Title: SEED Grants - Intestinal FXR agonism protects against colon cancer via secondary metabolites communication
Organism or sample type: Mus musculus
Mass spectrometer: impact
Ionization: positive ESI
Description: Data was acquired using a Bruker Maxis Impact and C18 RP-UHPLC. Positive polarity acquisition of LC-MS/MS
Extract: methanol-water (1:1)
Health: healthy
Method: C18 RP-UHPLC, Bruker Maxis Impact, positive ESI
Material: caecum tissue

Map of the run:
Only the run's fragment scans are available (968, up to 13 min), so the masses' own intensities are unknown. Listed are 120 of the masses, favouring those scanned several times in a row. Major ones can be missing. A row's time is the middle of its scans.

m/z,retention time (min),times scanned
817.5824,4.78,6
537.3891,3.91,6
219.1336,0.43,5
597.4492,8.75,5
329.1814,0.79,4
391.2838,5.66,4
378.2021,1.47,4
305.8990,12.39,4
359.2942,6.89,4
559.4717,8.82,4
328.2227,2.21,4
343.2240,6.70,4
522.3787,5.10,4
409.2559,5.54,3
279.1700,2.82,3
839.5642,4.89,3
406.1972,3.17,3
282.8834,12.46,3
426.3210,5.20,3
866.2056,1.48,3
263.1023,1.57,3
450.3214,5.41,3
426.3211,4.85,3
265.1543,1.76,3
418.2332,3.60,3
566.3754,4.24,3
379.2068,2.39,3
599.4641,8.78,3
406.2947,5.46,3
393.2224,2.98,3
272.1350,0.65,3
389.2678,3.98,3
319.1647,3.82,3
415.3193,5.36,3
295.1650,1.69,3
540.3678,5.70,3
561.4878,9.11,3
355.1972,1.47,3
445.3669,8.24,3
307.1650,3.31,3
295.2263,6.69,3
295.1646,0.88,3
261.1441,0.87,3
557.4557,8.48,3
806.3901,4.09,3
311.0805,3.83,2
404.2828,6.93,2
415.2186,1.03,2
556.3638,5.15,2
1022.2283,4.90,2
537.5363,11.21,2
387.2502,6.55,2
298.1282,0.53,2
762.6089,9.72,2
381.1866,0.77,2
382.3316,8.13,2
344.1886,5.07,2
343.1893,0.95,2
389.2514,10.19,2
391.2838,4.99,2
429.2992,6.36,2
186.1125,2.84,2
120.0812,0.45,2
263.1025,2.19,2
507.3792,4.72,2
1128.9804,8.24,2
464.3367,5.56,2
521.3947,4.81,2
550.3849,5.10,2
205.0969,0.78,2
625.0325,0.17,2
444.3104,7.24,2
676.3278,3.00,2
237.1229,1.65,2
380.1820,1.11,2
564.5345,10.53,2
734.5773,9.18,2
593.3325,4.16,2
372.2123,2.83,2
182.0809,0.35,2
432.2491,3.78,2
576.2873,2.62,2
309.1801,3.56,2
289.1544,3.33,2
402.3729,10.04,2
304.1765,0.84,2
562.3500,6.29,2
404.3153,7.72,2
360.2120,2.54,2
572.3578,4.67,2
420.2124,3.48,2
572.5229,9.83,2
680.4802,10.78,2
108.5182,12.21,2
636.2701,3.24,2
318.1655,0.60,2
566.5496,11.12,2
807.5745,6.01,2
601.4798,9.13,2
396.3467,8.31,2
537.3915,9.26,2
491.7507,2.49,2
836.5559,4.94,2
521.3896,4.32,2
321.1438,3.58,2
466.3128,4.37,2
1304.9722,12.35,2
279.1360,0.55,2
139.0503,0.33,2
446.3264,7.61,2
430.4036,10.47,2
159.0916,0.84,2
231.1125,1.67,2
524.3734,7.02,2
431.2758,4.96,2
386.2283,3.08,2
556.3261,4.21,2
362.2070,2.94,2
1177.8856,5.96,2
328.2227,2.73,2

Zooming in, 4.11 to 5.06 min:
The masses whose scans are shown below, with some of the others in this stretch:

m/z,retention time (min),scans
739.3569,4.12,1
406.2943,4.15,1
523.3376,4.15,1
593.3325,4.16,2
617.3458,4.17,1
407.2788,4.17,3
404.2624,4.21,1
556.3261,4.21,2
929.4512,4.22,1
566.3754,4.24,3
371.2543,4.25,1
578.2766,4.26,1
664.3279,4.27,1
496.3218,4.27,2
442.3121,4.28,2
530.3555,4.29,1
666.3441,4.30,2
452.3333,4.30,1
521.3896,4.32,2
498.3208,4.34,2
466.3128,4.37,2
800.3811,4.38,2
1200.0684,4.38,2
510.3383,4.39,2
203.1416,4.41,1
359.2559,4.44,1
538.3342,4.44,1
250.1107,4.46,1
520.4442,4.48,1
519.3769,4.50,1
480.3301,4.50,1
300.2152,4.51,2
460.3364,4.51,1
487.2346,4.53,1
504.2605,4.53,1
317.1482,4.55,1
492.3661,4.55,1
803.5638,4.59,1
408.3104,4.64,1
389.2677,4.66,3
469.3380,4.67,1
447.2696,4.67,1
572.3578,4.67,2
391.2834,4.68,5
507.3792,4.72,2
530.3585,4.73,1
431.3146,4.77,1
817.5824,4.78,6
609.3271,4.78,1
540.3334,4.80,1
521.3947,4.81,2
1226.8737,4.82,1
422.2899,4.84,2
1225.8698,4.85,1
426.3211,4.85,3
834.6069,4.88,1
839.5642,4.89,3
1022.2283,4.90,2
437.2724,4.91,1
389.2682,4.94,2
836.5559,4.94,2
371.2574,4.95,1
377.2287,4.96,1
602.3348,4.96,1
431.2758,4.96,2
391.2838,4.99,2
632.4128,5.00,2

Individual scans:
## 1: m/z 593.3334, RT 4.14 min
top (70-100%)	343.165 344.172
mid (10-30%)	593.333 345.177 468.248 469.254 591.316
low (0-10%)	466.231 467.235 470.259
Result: C33H45N4O6+; most likely C33H44N4O6 as [M+H]+. No structure assigned.

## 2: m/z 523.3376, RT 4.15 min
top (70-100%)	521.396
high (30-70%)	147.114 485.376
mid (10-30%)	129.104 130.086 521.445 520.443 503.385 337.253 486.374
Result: Best ion formula, uncertain: C28H47N2O7+. Much of the strong signal is not assigned to this ion.

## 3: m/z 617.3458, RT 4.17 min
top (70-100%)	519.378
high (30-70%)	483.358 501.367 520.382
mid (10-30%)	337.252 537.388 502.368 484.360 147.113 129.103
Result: C30H53N2O9S+; most likely C30H52N2O9S as [M+H]+. No structure assigned. Estimated probability 0.99. Class: Steroids and steroid derivatives.
Ranked candidates for C30H52N2O9S [M+H]+:
- 0.11 CC(CCC(=O)NC(CCCCN)C(=O)O)C1CCC2C3C(O)CC4CC(OS(=O)(=O)O)CCC4(C)C3CC(O)C12C (in silico)
- 0.89 something else
Annotated peaks:
- 129.103 C6H13N2O+
- 147.113 C6H15N2O2+
- 519.378 C30H51N2O5+ (H2O4S lost)
- 537.388 C30H53N2O6+ (SO3 lost)

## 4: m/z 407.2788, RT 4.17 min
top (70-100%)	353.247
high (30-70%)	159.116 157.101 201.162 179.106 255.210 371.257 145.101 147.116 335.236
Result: C24H39O5+; most likely C24H38O5 as [M+H]+. No structure assigned. Estimated probability 0.86. Class: Steroids and steroid derivatives.
Annotated peaks:
- 145.101 C11H13+
- 147.116 C11H15+
- 157.101 C12H13+
- 159.116 C12H15+
- 179.106 C11H15O2+
- 255.210 C19H27+
- 335.236 C24H31O+
- 353.247 C24H33O2+ (3 H2O lost)
- 371.257 C24H35O3+ (2 H2O lost)

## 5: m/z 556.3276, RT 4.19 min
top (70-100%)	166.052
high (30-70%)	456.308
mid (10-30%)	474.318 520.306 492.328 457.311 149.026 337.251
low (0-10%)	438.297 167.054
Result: Best ion formula, uncertain: C29H50NO7S+. This scan alone may not settle the call. Estimated probability 0.86.
Annotated peaks:
- 166.052 C5H12NO3S+
- 456.308 C25H44O7+•

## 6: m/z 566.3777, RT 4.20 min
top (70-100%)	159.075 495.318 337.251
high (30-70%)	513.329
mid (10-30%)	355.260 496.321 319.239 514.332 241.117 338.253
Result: Best ion formula, uncertain: C30H52N3O7+. This scan alone may not settle the call. Estimated probability 0.76.
Annotated peaks:
- 159.075 C6H11N2O3+
- 319.239 C19H31N2O2+
- 355.260 C19H35N2O4+
- 495.318 C27H45NO7+•

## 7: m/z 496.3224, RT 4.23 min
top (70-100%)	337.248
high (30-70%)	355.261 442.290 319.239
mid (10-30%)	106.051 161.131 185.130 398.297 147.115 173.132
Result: Losses from the precursor: 3 H2O to 442.290. By mass alone: 173.132 C13H17+. Formula: undetermined. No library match.

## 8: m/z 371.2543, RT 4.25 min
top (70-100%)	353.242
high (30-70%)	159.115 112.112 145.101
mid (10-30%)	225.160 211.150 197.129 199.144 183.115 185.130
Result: By mass alone: 145.101 C11H13+, 112.112 C7H14N+. Formula: undetermined. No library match.

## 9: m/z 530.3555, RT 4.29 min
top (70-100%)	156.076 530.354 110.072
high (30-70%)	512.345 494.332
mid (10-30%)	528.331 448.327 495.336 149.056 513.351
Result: Best ion formula, uncertain: C28H49N3NaO5+. Estimated probability 0.78.
Annotated peaks:
- 110.072 C5H8N3+
- 149.056 C4H9N2O4+
- 156.076 C6H10N3O2+
- 512.345 C28H47N3NaO4+ (H2O lost)
- 530.354 precursor

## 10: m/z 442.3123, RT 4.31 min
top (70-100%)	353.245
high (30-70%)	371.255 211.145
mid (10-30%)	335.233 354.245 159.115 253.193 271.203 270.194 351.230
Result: Formula: undetermined. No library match.

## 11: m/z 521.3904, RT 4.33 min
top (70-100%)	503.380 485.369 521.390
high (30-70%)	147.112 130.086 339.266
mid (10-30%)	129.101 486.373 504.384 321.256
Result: Losses from the precursor: H2O to 503.380, 2 H2O to 485.369. Formula: undetermined. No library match.

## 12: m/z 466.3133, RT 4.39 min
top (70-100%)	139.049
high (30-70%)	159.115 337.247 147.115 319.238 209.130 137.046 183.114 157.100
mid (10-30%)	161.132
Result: Best ion formula, uncertain: C24H45NNaO6+. Another ion of the same compound would help confirm this. Estimated probability 0.77.
Annotated peaks:
- 137.046 C7H7NO2+•
- 161.132 C12H17+

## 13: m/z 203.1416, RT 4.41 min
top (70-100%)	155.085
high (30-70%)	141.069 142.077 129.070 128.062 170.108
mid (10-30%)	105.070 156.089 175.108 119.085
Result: C14H19O+; most likely C14H18O as [M+H]+. No structure assigned. Estimated probability 0.77.
Annotated peaks:
- 105.070 C8H9+ (C6H10O lost)
- 119.085 C9H11+ (C5H8O lost)
- 128.062 C10H8+•
- 129.070 C10H9+ (C4H10O lost)
- 141.069 C11H9+
- 155.085 C12H11+
- 170.108 C13H14+•

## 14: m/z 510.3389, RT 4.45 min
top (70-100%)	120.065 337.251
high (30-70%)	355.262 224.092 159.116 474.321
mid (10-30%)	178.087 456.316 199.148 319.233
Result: By mass alone: 159.116 C12H15+, 120.065 C4H10NO3+. Formula: undetermined. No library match.

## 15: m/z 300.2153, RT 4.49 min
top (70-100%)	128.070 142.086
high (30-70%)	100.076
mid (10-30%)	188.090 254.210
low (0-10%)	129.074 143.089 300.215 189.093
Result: C16H30NO4+; most likely C16H29NO4 as [M+H]+. No structure assigned. Estimated probability 0.98. Class: Carboxylic acids and derivatives.
Ranked candidates for C16H29NO4 [M+H]+:
- 0.22 4-(2-ethylhexoxy)-4-oxo-2-pyrrolidin-1-ylbutanoic acid, CCCCC(CC)COC(=O)CC(C(=O)O)N1CCCC1
- 0.08 CCCCC(CC)COC(=O)CCN1CCCC1C(=O)O (in silico)
- 0.70 something else
Annotated peaks:
- 100.076 C5H10NO+
- 128.070 C6H10NO2+
- 142.086 C7H12NO2+
- 300.215 precursor

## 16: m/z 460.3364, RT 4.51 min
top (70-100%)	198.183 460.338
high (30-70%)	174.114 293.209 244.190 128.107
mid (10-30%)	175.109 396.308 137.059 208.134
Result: By mass alone: 128.107 C7H14NO+. Formula: undetermined. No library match.

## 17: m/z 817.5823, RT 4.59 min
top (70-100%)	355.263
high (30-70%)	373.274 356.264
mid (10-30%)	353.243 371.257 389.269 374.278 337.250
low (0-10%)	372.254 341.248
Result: The ion is C48H81O10+. Estimated probability 1.00. Class: Steroids and steroid derivatives.
Annotated peaks:
- 341.248 C23H33O2+
- 355.263 C24H35O2+
- 371.257 C24H35O3+
- 373.274 C24H37O3+
- 389.269 C24H37O4+

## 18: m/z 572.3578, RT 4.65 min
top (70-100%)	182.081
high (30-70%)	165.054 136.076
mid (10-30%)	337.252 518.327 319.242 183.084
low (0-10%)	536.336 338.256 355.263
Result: Tyr-CA, CC(CCC(=O)NC(Cc1ccc(O)cc1)C(=O)O)C1CCC2C3C(O)CC4CC(O)CCC4(C)C3CC(O)C12C or a close isomer (C33H49NO7, [M+H]+). Estimated probability 0.94. Class: Steroids and steroid derivatives.
Ranked candidates for C33H49NO7 [M+H]+:
- 0.41 Tyr-CA, CC(CCC(=O)NC(Cc1ccc(O)cc1)C(=O)O)C1CCC2C3C(O)CC4CC(O)CCC4(C)C3CC(O)C12C
- 0.03 CC(CCC(=O)NC(Cc1ccc(O)cc1)C(=O)O)C1C(O)CC2C3C(O)CC4CC(O)CCC4(C)C3CCC21C (in silico)
- 0.56 something else
Annotated peaks:
- 136.076 C8H10NO+
- 165.054 C9H9O3+
- 182.081 C9H12NO3+
- 319.242 C24H31+
- 337.252 C24H33O+
- 355.263 C24H35O2+
- 518.327 C33H44NO4+ (3 H2O lost)
- 536.336 C33H46NO5+ (2 H2O lost)

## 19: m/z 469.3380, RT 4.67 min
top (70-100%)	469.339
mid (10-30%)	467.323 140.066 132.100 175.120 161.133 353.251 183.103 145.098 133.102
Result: Formula: undetermined. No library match.

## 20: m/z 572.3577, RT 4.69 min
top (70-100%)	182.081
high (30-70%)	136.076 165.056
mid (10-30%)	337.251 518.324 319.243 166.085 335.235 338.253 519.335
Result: Tyr-CA, CC(CCC(=O)NC(Cc1ccc(O)cc1)C(=O)O)C1CCC2C3C(O)CC4CC(O)CCC4(C)C3CC(O)C12C or a close isomer (C33H49NO7, [M+H]+). Estimated probability 0.92. Class: Steroids and steroid derivatives.
Ranked candidates for C33H49NO7 [M+H]+:
- 0.40 Tyr-CA, CC(CCC(=O)NC(Cc1ccc(O)cc1)C(=O)O)C1CCC2C3C(O)CC4CC(O)CCC4(C)C3CC(O)C12C
- 0.03 CC(CCC(=O)NC(Cc1ccc(O)cc1)C(=O)O)C1C(O)CC2C3C(O)CC4CC(O)CCC4(C)C3CCC21C (in silico)
- 0.57 something else
Annotated peaks:
- 136.076 C8H10NO+
- 166.085 C9H12NO2+
- 182.081 C9H12NO3+
- 319.243 C24H31+
- 337.251 C24H33O+
- 338.253 C16H36NO6+
- 518.324 C30H46O7+•
- 519.335 C33H45NO4+•

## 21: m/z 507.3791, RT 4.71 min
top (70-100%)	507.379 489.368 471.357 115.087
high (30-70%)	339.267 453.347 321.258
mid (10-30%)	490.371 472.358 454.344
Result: C29H51N2O5+; most likely C29H50N2O5 as [M+H]+. No structure assigned. Estimated probability 0.97. Class: Steroids and steroid derivatives.
Ranked candidates for C29H50N2O5 [M+H]+:
- 0.05 CC(CCC(=O)NC(CCCN)C(=O)O)C1CCC2C3C(O)CC4CCCCC4(C)C3CC(O)C12C (in silico)
- 0.05 Ornithine-DCA, CC(CCC(=O)NC(CCCN)C(=O)O)C1CCC2C3CCC4CC(O)CCC4(C)C3CC(O)C12C (in silico)
- 0.03 CC(CCC(=O)NCCCC(N)C(=O)O)C1CCC2C3CCC4CC(O)CCC4(C)C3CC(O)C12C (in silico)
- 0.87 something else
Annotated peaks:
- 115.087 C5H11N2O+
- 453.347 C29H45N2O2+ (3 H2O lost)
- 471.357 C29H47N2O3+ (2 H2O lost)
- 489.368 C29H49N2O4+ (H2O lost)
- 507.379 precursor

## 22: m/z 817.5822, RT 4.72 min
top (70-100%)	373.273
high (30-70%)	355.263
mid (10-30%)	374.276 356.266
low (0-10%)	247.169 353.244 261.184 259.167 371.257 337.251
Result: The ion is C48H81O10+. Estimated probability 1.00. Class: Steroids and steroid derivatives.
Annotated peaks:
- 247.169 C16H23O2+
- 261.184 C17H25O2+
- 355.263 C24H35O2+
- 373.273 C24H37O3+

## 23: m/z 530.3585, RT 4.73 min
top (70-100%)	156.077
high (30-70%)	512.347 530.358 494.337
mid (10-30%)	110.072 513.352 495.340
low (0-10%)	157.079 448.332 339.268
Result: Putatively His-DCA (C30H47N3O5, [M+H]+): CC(CCC(=O)NC(Cc1c[nH]cn1)C(=O)O)C1CCC2C3CCC4CC(O)CCC4(C)C3CC(O)C12C The spectrum does not separate it from His-CDCA (CC(CCC(=O)NC(Cc1c[nH]cn1)C(=O)O)C1CCC2C3C(O)CC4CC(O)CCC4(C)C3CCC12C).
Annotated peaks:
- 110.072 C5H8N3+
- 156.077 C6H10N3O2+
- 339.268 C24H35O+
- 448.332 C29H42N3O+
- 494.337 C30H44N3O3+ (2 H2O lost)
- 512.347 C30H46N3O4+ (H2O lost)
- 530.358 precursor

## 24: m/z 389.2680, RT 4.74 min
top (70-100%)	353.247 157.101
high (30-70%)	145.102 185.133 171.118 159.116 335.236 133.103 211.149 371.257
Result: The ion is C24H37O4+. Estimated probability 1.00. Class: Steroids and steroid derivatives.
Annotated peaks:
- 145.102 C11H13+
- 157.101 C12H13+
- 171.118 C13H15+
- 185.133 C14H17+
- 211.149 C16H19+
- 335.236 C24H31O+ (3 H2O lost)
- 353.247 C24H33O2+ (2 H2O lost)
- 371.257 C24H35O3+ (H2O lost)

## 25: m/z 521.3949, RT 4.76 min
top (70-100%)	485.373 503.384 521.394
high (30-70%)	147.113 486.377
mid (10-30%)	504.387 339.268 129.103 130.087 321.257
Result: Putatively Lys-DCA (C30H52N2O5, [M+H]+): CC(CCC(=O)NC(CCCCN)C(=O)O)C1CCC2C3CCC4CC(O)CCC4(C)C3CC(O)C12C The spectrum does not separate it from Lys-CDCA (CC(CCC(=O)NC(CCCCN)C(=O)O)C1CCC2C3C(O)CC4CC(O)CCC4(C)C3CCC12C).
Annotated peaks:
- 129.103 C6H13N2O+
- 130.087 C6H12NO2+
- 147.113 C6H15N2O2+
- 485.373 C30H49N2O3+ (2 H2O lost)
- 503.384 C30H51N2O4+ (H2O lost)
- 521.394 precursor

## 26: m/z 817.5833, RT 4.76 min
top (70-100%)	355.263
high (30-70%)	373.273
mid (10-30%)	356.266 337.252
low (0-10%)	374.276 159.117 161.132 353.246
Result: The ion is C48H81O10+. Estimated probability 1.00. Class: Steroids and steroid derivatives.
Annotated peaks:
- 159.117 C12H15+
- 161.132 C12H17+
- 337.252 C24H33O+
- 355.263 C24H35O2+
- 373.273 C24H37O3+

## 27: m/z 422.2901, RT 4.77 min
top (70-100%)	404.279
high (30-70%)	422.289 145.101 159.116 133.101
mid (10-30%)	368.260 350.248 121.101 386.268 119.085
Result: The ion is C24H40NO5+. Estimated probability 1.00. Class: Steroids and steroid derivatives.
Annotated peaks:
- 119.085 C9H11+
- 121.101 C9H13+
- 133.101 C10H13+
- 145.101 C11H13+
- 350.248 C24H32NO+
- 386.268 C24H36NO3+ (2 H2O lost)
- 404.279 C24H38NO4+ (H2O lost)
- 422.289 precursor

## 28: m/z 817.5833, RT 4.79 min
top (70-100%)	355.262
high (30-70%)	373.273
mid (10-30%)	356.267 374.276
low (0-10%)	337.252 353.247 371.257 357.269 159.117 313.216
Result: The ion is C48H81O10+. Estimated probability 1.00. Class: Steroids and steroid derivatives.
Annotated peaks:
- 337.252 C24H33O+
- 353.247 C24H33O2+
- 355.262 C24H35O2+
- 371.257 C24H35O3+
- 373.273 C24H37O3+

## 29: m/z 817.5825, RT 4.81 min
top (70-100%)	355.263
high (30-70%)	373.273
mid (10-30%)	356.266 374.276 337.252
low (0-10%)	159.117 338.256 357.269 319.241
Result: The ion is C48H81O10+. Estimated probability 1.00. Class: Steroids and steroid derivatives.
Annotated peaks:
- 159.117 C12H15+
- 337.252 C24H33O+
- 355.263 C24H35O2+
- 373.273 C24H37O3+

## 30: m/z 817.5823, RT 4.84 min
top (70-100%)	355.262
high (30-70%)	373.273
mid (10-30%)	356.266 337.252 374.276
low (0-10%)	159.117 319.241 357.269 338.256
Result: The ion is C48H81O10+. Estimated probability 1.00. Class: Steroids and steroid derivatives.
Annotated peaks:
- 159.117 C12H15+
- 337.252 C24H33O+
- 355.262 C24H35O2+
- 373.273 C24H37O3+

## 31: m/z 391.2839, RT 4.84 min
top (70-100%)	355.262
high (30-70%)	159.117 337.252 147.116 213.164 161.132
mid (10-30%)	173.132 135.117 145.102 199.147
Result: The ion is C24H39O4+. Estimated probability 1.00. Class: Steroids and steroid derivatives.
Annotated peaks:
- 135.117 C10H15+
- 145.102 C11H13+
- 147.116 C11H15+
- 159.117 C12H15+
- 161.132 C12H17+
- 173.132 C13H17+
- 199.147 C15H19+
- 213.164 C16H21+
- 337.252 C24H33O+ (3 H2O lost)
- 355.262 C24H35O2+ (2 H2O lost)

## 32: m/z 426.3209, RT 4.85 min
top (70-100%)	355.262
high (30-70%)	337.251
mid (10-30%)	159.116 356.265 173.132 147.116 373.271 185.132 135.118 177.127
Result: cholic acid, CC(CCC(=O)O)C1CCC2C3C(O)CC4CC(O)CCC4(C)C3CC(O)C12C or a close isomer (C24H40O5, [M+NH4]+). Estimated probability 0.95. Class: Steroids and steroid derivatives.
Ranked candidates for C24H40O5 [M+NH4]+:
- 0.44 cholic acid, CC(CCC(=O)O)C1CCC2C3C(O)CC4CC(O)CCC4(C)C3CC(O)C12C
- 0.10 Muricholic acid, CC(CCC(=O)O)C1CCC2C3C(O)C(O)C4CC(O)CCC4(C)C3CCC12C
- 0.07 CC(CCC(=O)O)C1C(O)CC2C3C(O)CC4CCCCC4(C)C3CC(O)C21C
- 0.05 CC(CCC(=O)O)C1CC(O)C2C3CCC4CC(O)CCC4(C)C3C(O)CC12C
- 0.04 1,3,12-Trihydroxycholan-24-oic acid, CC(CCC(=O)O)C1CCC2C3CCC4CC(O)CC(O)C4(C)C3CC(O)C12C
- 0.30 something else
Annotated peaks:
- 135.118 C10H15+
- 147.116 C11H15+
- 159.116 C12H15+
- 173.132 C13H17+
- 177.127 C12H17O+
- 185.132 C14H17+
- 355.262 C24H35O2+

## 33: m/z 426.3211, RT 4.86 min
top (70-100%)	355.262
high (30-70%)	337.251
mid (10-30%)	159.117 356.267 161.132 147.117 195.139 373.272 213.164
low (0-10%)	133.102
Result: cholic acid, CC(CCC(=O)O)C1CCC2C3C(O)CC4CC(O)CCC4(C)C3CC(O)C12C or a close isomer (C24H40O5, [M+NH4]+). Estimated probability 0.94. Class: Steroids and steroid derivatives.
Ranked candidates for C24H40O5 [M+NH4]+:
- 0.43 cholic acid, CC(CCC(=O)O)C1CCC2C3C(O)CC4CC(O)CCC4(C)C3CC(O)C12C
- 0.10 Muricholic acid, CC(CCC(=O)O)C1CCC2C3C(O)C(O)C4CC(O)CCC4(C)C3CCC12C
- 0.07 CC(CCC(=O)O)C1C(O)CC2C3C(O)CC4CCCCC4(C)C3CC(O)C21C
- 0.05 CC(CCC(=O)O)C1CC(O)C2C3CCC4CC(O)CCC4(C)C3C(O)CC12C
- 0.04 1,3,12-Trihydroxycholan-24-oic acid, CC(CCC(=O)O)C1CCC2C3CCC4CC(O)CC(O)C4(C)C3CC(O)C12C
- 0.31 something else
Annotated peaks:
- 133.102 C10H13+
- 147.117 C11H15+
- 159.117 C12H15+
- 161.132 C12H17+
- 195.139 C12H19O2+
- 213.164 C16H21+
- 355.262 C24H35O2+

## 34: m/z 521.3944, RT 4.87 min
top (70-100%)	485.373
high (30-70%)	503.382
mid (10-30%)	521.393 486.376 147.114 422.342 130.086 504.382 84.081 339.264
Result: Lys-DCA, CC(CCC(=O)NC(CCCCN)C(=O)O)C1CCC2C3CCC4CC(O)CCC4(C)C3CC(O)C12C or a close isomer (C30H52N2O5, [M+H]+). Estimated probability 0.94. Class: Steroids and steroid derivatives.
Ranked candidates for C30H52N2O5 [M+H]+:
- 0.15 Lys-DCA, CC(CCC(=O)NC(CCCCN)C(=O)O)C1CCC2C3CCC4CC(O)CCC4(C)C3CC(O)C12C
- 0.03 CC(CCC(=O)NCCCCC(N)C(=O)O)C1CCC2C3CCC4CC(O)CCC4(C)C3CC(O)C12C
- 0.82 something else
Annotated peaks:
- 84.081 C5H10N+
- 130.086 C6H12NO2+
- 147.114 C6H15N2O2+
- 339.264 C19H35N2O3+
- 422.342 C29H44NO+
- 485.373 C30H49N2O3+ (2 H2O lost)
- 503.382 C30H51N2O4+ (H2O lost)
- 521.393 precursor

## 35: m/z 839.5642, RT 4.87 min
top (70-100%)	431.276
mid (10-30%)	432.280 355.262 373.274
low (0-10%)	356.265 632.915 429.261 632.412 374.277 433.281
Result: Elutes with scan 32, and the two masses fit one molecule, C24H40O5, as [M+NH4]+ there and [2M+Na]+ here. That would make the ion C48H80NaO10+.
Annotated peaks:
- 373.274 C24H37O3+
- 429.261 C24H38NaO5+
- 431.276 C24H40NaO5+

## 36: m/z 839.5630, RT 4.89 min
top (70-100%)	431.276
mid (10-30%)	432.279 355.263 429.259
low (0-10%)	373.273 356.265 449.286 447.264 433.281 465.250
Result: Comes out with scan 32, and the two masses fit one molecule, C24H40O5, as [M+NH4]+ there and [2M+Na]+ here. That would make the ion C48H80NaO10+.
Annotated peaks:
- 355.263 C24H35O2+
- 373.273 C24H37O3+
- 429.259 C33H33+
- 431.276 C24H40NaO5+

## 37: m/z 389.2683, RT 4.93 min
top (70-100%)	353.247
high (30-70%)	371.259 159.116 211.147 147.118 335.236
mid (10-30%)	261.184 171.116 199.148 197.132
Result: The ion is C24H37O4+. Estimated probability 1.00. Class: Steroids and steroid derivatives.
Annotated peaks:
- 147.118 C11H15+
- 159.116 C12H15+
- 171.116 C13H15+
- 197.132 C15H17+
- 199.148 C15H19+
- 335.236 C24H31O+ (3 H2O lost)
- 353.247 C24H33O2+ (2 H2O lost)
- 371.259 C24H35O3+ (H2O lost)

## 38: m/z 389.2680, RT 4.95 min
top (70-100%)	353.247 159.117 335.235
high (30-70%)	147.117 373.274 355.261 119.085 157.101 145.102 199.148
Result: The ion is C24H37O4+. Estimated probability 1.00. Class: Steroids and steroid derivatives.
Annotated peaks:
- 119.085 C9H11+
- 145.102 C11H13+
- 147.117 C11H15+
- 157.101 C12H13+
- 159.117 C12H15+
- 199.148 C15H19+
- 353.247 C24H33O2+ (2 H2O lost)

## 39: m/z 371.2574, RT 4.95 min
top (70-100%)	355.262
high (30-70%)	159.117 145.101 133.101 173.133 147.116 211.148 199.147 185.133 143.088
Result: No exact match. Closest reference: 1beta,3alpha,7alpha-Trihydroxy-5beta-cholan-24-oic Acid, CC(CCC(=O)O)C1CCC2C3C(O)CC4CC(O)CC(O)C4(C)C3CCC12C ([M+H-2H2O]+ 373.2737), shifted by -2.0157 (-H2). That gives C24H35O3+. Treat the relationship as a lead only.
Annotated peaks:
- 133.101 C10H13+
- 145.101 C11H13+
- 147.116 C11H15+
- 159.117 C12H15+
- 173.133 C13H17+
- 185.133 C14H17+
- 199.147 C15H19+
- 211.148 C16H19+

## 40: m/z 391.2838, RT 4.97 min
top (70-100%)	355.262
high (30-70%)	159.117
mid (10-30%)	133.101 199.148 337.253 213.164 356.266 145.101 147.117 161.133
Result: The ion is C24H39O4+. Estimated probability 1.00. Class: Steroids and steroid derivatives.
Annotated peaks:
- 133.101 C10H13+
- 145.101 C11H13+
- 147.117 C11H15+
- 159.117 C12H15+
- 161.133 C12H17+
- 199.148 C15H19+
- 213.164 C16H21+
- 337.253 C24H33O+ (3 H2O lost)
- 355.262 C24H35O2+ (2 H2O lost)

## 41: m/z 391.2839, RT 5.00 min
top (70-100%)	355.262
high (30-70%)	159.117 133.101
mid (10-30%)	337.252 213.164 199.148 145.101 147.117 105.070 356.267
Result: The ion is C24H39O4+. Estimated probability 1.00. Class: Steroids and steroid derivatives.
Annotated peaks:
- 105.070 C8H9+
- 133.101 C10H13+
- 145.101 C11H13+
- 147.117 C11H15+
- 159.117 C12H15+
- 199.148 C15H19+
- 213.164 C16H21+
- 337.252 C24H33O+ (3 H2O lost)
- 355.262 C24H35O2+ (2 H2O lost)

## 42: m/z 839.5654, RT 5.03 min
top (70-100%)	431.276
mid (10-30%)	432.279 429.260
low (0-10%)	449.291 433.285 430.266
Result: Appears at about the same time as scan 32, and together they fit one molecule, C24H40O5, as [M+NH4]+ there and [2M+Na]+ here. That would make the ion C48H80NaO10+.
Annotated peaks:
- 429.260 C24H38NaO5+
- 431.276 C24H40NaO5+
- 449.291 C26H41O6+

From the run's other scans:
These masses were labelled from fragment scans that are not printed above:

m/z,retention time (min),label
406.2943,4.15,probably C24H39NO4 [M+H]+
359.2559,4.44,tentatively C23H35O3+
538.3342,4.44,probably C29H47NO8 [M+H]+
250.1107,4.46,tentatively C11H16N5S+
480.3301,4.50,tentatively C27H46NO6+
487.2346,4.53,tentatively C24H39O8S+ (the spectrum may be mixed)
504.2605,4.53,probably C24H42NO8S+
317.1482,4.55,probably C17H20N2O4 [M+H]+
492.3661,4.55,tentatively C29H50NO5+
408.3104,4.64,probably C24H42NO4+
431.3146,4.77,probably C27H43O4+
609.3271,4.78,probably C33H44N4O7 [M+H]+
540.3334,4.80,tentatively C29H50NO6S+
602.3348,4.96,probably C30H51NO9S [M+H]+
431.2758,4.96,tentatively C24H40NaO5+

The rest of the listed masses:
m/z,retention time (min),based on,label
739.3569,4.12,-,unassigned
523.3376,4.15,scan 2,tentatively C28H47N2O7+ (the spectrum may be mixed)
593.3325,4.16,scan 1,probably C33H44N4O6 [M+H]+
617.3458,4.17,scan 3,probably C30H52N2O9S [M+H]+
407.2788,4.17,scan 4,probably C24H38O5 [M+H]+
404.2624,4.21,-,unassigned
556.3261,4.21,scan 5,tentatively C29H50NO7S+
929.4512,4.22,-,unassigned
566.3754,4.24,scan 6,tentatively C30H52N3O7+
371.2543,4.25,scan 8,unassigned
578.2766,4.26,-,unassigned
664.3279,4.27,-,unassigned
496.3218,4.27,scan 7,unassigned
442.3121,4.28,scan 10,unassigned
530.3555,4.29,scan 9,tentatively C28H49N3NaO5+
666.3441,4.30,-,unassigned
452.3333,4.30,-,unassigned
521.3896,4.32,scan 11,unassigned
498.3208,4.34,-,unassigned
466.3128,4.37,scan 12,tentatively C24H45NNaO6+
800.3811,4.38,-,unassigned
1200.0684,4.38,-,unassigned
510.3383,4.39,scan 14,unassigned
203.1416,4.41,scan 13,probably C14H18O [M+H]+
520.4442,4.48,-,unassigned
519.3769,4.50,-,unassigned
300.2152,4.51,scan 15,probably C16H29NO4 [M+H]+
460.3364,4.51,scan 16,unassigned
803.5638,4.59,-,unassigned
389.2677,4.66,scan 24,C24H37O4+
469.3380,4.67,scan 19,unassigned
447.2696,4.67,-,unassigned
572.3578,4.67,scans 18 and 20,"Tyr-CA or an isomer, C33H49NO7 [M+H]+"
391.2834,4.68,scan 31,C24H39O4+
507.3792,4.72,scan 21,probably C29H50N2O5 [M+H]+
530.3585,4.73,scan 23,"putatively His-DCA or an isomer, C30H47N3O5 [M+H]+"
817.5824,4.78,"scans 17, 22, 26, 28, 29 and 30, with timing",probably [2M+H]+ of the molecule that gives 426.3211 (cholic acid or an isomer)
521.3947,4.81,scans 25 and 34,"putatively Lys-DCA or an isomer, C30H52N2O5 [M+H]+"
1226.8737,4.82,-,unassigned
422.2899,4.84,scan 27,C24H40NO5+
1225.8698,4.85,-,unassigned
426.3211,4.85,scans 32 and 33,"cholic acid or an isomer, C24H40O5 [M+NH4]+"
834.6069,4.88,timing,probably [2M+NH4]+ of the molecule that gives 426.3211 (cholic acid or an isomer)
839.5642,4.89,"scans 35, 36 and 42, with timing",probably [2M+Na]+ of the molecule that gives 426.3211 (cholic acid or an isomer)
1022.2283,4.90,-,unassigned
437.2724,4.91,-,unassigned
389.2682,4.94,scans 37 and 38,C24H37O4+
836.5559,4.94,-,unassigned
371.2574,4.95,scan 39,C24H35O3+
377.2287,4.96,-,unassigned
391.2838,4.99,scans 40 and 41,C24H39O4+
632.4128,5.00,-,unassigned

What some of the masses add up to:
- At 4.85 min, 4 masses probably come from one molecule, cholic acid or an isomer (C24H40O5): 426.3211 [M+NH4]+, 817.5824 [2M+H]+, 839.5642 [2M+Na]+ and 834.6069 [2M+NH4]+.